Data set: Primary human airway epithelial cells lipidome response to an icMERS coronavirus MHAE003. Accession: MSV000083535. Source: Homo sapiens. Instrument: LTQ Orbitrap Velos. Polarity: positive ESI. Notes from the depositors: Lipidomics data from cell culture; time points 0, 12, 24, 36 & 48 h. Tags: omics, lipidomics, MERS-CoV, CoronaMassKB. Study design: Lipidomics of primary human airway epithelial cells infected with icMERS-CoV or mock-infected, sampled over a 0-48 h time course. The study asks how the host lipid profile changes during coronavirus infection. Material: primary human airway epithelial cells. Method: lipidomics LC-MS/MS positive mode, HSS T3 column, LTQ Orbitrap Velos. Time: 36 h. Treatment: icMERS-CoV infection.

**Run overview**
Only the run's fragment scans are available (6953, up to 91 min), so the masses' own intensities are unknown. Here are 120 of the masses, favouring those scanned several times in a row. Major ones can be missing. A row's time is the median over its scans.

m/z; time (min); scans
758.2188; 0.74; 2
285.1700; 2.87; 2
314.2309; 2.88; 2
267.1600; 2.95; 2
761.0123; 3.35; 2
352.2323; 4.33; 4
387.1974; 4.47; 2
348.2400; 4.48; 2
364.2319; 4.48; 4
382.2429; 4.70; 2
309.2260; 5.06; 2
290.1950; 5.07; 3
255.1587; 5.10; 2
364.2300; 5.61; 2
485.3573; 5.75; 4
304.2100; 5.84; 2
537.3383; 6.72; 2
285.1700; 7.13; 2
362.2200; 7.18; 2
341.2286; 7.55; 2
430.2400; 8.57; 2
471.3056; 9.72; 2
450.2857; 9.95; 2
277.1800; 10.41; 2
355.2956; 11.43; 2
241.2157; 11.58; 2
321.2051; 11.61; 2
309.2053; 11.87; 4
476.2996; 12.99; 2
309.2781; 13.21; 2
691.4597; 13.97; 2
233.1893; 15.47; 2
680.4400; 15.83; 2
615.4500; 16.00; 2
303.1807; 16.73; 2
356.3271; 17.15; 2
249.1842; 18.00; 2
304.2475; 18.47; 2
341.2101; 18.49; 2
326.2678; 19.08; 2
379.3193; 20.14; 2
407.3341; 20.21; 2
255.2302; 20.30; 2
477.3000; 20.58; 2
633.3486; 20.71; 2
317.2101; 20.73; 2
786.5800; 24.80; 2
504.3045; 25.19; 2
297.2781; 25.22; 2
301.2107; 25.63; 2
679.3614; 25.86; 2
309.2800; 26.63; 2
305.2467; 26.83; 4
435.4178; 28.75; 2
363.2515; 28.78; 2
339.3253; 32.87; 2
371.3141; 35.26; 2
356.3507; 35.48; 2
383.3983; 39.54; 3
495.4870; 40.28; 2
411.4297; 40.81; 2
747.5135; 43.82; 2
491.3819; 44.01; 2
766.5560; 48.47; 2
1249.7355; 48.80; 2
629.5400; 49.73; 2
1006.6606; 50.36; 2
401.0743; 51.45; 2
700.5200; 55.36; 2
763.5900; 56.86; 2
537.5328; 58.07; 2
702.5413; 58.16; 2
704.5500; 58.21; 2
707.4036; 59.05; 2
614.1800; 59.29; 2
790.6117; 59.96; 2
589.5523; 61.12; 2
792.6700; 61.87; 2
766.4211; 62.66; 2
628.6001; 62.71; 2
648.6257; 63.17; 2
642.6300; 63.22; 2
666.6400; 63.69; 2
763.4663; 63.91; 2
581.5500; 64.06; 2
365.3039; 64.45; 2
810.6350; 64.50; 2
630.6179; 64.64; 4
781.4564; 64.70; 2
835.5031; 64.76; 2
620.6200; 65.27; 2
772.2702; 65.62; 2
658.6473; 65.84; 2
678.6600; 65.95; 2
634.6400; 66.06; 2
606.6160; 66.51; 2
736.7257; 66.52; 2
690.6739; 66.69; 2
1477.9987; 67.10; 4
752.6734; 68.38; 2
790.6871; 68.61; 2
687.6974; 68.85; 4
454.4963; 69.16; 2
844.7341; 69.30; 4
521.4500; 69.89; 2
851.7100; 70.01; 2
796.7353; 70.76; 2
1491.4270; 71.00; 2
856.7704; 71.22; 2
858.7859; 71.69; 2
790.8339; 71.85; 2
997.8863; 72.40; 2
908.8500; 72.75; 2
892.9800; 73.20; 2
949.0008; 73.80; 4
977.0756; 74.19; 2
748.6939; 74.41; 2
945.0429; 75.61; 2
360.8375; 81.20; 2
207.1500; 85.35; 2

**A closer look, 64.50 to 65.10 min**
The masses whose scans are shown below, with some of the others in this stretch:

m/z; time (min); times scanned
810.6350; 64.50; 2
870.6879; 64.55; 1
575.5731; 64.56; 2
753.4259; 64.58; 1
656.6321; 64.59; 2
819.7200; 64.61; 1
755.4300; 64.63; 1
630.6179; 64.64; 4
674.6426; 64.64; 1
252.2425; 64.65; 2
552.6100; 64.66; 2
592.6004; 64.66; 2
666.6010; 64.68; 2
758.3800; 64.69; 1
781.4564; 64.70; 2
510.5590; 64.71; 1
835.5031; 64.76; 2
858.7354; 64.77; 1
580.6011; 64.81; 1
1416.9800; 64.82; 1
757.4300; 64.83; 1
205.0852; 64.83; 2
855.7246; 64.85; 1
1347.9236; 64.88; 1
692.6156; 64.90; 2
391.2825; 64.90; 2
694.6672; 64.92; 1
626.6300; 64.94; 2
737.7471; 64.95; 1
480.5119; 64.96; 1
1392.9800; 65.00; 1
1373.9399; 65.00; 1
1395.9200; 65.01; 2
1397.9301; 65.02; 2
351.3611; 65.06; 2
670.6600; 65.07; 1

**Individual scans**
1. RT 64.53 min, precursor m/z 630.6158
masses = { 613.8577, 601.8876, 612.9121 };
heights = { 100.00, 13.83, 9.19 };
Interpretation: The ion is C42H80NO2+. This scan alone may not settle the call. Much of the strong signal is not assigned to this ion.

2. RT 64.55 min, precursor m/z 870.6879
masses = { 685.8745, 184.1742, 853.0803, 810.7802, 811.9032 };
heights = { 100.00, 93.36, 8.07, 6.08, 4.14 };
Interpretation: Ion formula probably C50H97NO8P+. This scan alone may not settle the call. Much of the strong signal is not assigned to this ion.

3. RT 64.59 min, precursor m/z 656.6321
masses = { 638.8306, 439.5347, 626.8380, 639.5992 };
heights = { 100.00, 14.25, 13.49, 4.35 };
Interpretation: Ion formula probably C44H82NO2+. This scan alone may not settle the call. Much of the strong signal is not assigned to this ion.

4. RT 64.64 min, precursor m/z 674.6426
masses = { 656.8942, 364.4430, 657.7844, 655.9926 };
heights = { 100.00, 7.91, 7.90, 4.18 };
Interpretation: The ion is C44H84NO3+. This scan alone may not settle the call. Much of the strong signal is not assigned to this ion.

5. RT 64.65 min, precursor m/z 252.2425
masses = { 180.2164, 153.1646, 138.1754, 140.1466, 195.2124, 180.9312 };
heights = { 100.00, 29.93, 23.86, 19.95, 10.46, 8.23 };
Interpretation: The ion is C15H30N3+. This scan alone may not settle the call. Much of the strong signal is not assigned to this ion.

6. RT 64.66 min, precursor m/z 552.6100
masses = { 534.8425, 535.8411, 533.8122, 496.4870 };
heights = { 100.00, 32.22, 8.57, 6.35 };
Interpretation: Reads as inorganic or metal-containing ion. This scan alone may not settle the call.

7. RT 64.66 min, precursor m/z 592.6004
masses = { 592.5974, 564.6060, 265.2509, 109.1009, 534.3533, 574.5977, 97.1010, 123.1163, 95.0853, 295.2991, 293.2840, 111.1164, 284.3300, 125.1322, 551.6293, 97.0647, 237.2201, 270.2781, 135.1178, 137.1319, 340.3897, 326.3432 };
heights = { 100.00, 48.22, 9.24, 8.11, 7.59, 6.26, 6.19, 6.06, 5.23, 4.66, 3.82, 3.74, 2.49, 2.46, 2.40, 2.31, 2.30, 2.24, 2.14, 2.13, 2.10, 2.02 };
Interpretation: Mass differences fit CO to 564.6060. Candidate ion formulas, none certain: C39H78NO2+ 0.67. If C39H78NO2+: assigned product ions: 564.6060 C38H78NO+, 295.2991 C20H39O+, 293.2840 C20H37O+, 284.3300 C19H42N+, 270.2781 C17H36NO+, 265.2509 C18H33O+, 237.2201 C16H29O+, 137.1319 C10H17+, 125.1322 C9H17+, 123.1163 C9H15+, 111.1164 C8H15+, 109.1009 C8H13+, 97.1010 C7H13+, 97.0647 C6H9O+, 95.0853 C7H11+. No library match.

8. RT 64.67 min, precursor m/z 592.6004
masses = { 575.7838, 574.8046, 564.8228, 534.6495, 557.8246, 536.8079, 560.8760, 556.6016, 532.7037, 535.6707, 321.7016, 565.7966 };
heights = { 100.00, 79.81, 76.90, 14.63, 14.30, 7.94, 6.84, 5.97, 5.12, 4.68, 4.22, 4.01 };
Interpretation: Reads as inorganic or metal-containing ion.

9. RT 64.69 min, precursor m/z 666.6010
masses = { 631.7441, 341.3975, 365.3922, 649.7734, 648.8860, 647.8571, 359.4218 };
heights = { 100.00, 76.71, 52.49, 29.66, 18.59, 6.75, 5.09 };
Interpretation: The ion is C41H80NO5+. This scan alone may not settle the call. Much of the strong signal is not assigned to this ion.

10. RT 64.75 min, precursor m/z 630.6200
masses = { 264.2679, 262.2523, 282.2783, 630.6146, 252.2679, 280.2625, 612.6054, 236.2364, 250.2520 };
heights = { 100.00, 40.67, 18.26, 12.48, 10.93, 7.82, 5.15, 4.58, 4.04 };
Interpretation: A weak lead: Cer 42:2;O2, C42H81NO3, [M+H-H2O]+.
Peaks: 236.2364 = C16H30N+; 250.2520 = C17H32N+; 252.2679 = C17H34N+; 262.2523 = C18H32N+; 264.2679 = C18H34N+; 280.2625 = C18H34NO+; 282.2783 = C18H36NO+; 612.6054 = C42H78NO+; 630.6146 = C42H80NO2+ (precursor)

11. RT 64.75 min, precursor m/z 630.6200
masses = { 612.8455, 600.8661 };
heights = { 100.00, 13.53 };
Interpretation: Reads as inorganic or metal-containing ion.

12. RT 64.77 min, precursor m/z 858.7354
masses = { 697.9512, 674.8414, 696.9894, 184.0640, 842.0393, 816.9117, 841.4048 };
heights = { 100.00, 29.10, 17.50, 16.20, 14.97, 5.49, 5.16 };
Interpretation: Ion formula probably C50H100NO9+. Much of the strong signal is not assigned to this ion.

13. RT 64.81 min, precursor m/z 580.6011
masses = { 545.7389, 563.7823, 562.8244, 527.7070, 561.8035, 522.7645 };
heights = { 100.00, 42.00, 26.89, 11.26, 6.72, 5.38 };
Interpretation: The ion is C38H78NO2+. This scan alone may not settle the call. Much of the strong signal is not assigned to this ion.

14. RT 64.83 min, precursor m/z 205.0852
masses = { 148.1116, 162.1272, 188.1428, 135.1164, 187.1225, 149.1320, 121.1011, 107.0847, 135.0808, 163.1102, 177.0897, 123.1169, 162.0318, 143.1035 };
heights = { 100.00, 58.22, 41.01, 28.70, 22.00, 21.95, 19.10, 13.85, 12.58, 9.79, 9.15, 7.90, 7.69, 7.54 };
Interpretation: Ion formula probably C12H13O3+. The call may need more than this one scan.

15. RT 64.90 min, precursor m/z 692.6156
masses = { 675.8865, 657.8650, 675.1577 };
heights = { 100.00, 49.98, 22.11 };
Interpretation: Ion formula probably C43H82NO5+. Much of the strong signal is not assigned to this ion.

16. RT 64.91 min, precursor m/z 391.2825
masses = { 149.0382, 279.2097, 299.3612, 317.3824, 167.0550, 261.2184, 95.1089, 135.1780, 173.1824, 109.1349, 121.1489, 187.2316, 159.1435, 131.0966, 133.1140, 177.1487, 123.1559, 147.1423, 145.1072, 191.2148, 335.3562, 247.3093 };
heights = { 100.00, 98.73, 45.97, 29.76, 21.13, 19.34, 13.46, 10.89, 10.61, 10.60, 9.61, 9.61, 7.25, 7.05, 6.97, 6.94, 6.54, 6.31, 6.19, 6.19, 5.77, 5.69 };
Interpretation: Ion formula probably C24H39O4+.
Peaks: 177.1487 = C9H21O3+; 279.2097 = C21H27+

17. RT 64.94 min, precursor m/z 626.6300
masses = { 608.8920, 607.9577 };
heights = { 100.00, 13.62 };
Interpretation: Reads as inorganic or metal-containing ion.

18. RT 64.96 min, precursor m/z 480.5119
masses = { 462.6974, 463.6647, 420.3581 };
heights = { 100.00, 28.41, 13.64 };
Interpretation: Ion formula probably C32H66NO+.

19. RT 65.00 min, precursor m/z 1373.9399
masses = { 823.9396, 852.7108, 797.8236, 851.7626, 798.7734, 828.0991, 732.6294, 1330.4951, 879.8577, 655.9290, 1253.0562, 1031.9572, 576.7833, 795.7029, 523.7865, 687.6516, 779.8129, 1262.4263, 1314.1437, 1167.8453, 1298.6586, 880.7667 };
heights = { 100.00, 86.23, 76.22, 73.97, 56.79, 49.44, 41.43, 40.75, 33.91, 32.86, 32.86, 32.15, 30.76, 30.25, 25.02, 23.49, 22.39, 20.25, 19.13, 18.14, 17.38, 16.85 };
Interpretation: Ion formula probably C75H139O17P2+. Another ion of the same compound would help confirm this. Much of the strong signal is not assigned to this ion.

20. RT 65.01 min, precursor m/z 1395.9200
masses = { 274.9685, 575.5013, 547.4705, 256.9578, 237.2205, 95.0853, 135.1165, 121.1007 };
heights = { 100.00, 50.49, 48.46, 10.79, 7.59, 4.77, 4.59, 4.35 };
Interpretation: Likely formula C75H138O17P2 ([M+Na]+, ion C75H138NaO17P2+).
Peaks: 95.0853 = C7H11+; 121.1007 = C9H13+; 135.1165 = C10H15+; 237.2205 = C16H29O+; 256.9578 = C3H8NaO8P2+; 274.9685 = C3H10NaO9P2+

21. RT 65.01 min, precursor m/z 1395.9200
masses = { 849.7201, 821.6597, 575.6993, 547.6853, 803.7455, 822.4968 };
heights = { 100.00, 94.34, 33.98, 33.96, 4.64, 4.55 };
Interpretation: Ion formula probably C75H138NaO17P2+. This scan alone may not settle the call. Much of the strong signal is not assigned to this ion.

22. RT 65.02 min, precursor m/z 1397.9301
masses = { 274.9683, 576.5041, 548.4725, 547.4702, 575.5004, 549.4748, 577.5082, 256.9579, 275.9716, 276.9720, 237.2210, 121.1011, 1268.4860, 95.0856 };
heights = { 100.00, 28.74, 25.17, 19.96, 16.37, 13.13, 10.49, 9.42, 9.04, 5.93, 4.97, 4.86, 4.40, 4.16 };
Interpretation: Ion formula probably C75H138NaO17P2+. The selected precursor is its M+2 isotope peak.

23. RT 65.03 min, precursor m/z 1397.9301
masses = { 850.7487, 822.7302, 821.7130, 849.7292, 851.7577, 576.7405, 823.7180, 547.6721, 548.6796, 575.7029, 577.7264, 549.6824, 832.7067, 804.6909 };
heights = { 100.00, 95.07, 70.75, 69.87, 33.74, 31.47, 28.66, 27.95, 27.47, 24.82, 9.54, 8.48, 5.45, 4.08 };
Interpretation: Ion formula probably C75H138NaO17P2+. The selected precursor is its M+2 isotope peak.

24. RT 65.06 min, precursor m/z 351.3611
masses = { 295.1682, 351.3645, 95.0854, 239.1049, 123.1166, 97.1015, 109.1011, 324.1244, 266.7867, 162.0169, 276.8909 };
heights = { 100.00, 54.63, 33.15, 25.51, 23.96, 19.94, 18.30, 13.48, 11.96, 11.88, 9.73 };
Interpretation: Low-mass fragments fit 123.1166 C9H15+, 109.1011 C8H13+, 97.1015 C7H13+, 95.0854 C7H11+. No formula scored well. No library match.

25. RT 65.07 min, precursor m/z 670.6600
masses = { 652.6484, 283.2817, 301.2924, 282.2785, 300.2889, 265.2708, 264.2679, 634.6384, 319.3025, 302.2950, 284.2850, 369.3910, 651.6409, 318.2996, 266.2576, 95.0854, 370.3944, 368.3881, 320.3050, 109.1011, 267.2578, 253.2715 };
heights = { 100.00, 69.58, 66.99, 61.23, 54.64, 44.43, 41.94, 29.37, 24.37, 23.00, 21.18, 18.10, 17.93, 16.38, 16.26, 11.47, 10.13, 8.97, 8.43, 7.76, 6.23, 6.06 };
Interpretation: Mass differences fit 2 H2O to 634.6384. Low-mass fragments fit 109.1011 C8H13+, 95.0854 C7H11+. No formula scored well. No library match.

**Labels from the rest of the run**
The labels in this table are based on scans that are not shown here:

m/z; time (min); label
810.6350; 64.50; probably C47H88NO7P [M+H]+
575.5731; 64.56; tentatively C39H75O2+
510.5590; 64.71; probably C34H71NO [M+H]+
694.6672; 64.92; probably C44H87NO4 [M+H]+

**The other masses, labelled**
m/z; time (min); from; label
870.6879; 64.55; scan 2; tentatively C50H97NO8P+ (the spectrum may be mixed)
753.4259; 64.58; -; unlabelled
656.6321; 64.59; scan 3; tentatively C44H82NO2+ (the spectrum may be mixed)
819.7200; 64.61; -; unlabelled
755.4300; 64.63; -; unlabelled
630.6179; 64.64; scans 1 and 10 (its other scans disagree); tentatively Cer 42:2;O2, C42H81NO3 [M+H-H2O]+
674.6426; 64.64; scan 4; probably C44H84NO3+ (the spectrum may be mixed)
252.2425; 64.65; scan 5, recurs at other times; probably C15H30N3+ (the spectrum may be mixed) (perhaps background, or a peak's tail)
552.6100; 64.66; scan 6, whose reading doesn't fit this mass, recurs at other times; unlabelled (perhaps background, or a peak's tail)
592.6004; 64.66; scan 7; unlabelled
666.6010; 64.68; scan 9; probably C41H80NO5+ (the spectrum may be mixed)
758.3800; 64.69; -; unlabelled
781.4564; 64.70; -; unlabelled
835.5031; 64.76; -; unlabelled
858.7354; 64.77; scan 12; tentatively C50H100NO9+ (the spectrum may be mixed)
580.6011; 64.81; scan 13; probably C38H78NO2+ (the spectrum may be mixed)
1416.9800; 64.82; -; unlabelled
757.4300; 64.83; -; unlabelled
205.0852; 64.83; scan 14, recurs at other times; tentatively C12H13O3+ (perhaps background, or a peak's tail)
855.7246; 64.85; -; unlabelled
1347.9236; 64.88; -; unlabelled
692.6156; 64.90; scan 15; tentatively C43H82NO5+ (the spectrum may be mixed)
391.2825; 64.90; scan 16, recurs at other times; tentatively C24H39O4+ (perhaps background, or a peak's tail)
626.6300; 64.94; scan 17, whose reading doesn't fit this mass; unlabelled
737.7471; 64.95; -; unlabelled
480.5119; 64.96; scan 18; tentatively C32H66NO+
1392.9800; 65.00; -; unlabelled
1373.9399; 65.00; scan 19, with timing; probably [M+H]+ of the molecule that gives 1395.9200 (C75H138O17P2)
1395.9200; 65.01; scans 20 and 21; probably C75H138O17P2 [M+Na]+
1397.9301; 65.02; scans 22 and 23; perhaps an isotope peak of C75H138NaO17P2+
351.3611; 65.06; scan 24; unlabelled
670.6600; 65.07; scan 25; unlabelled

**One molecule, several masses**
- At 65.01 min, 2 masses probably come from one molecule, C75H138O17P2: 1395.9200 [M+Na]+ and 1373.9399 [M+H]+.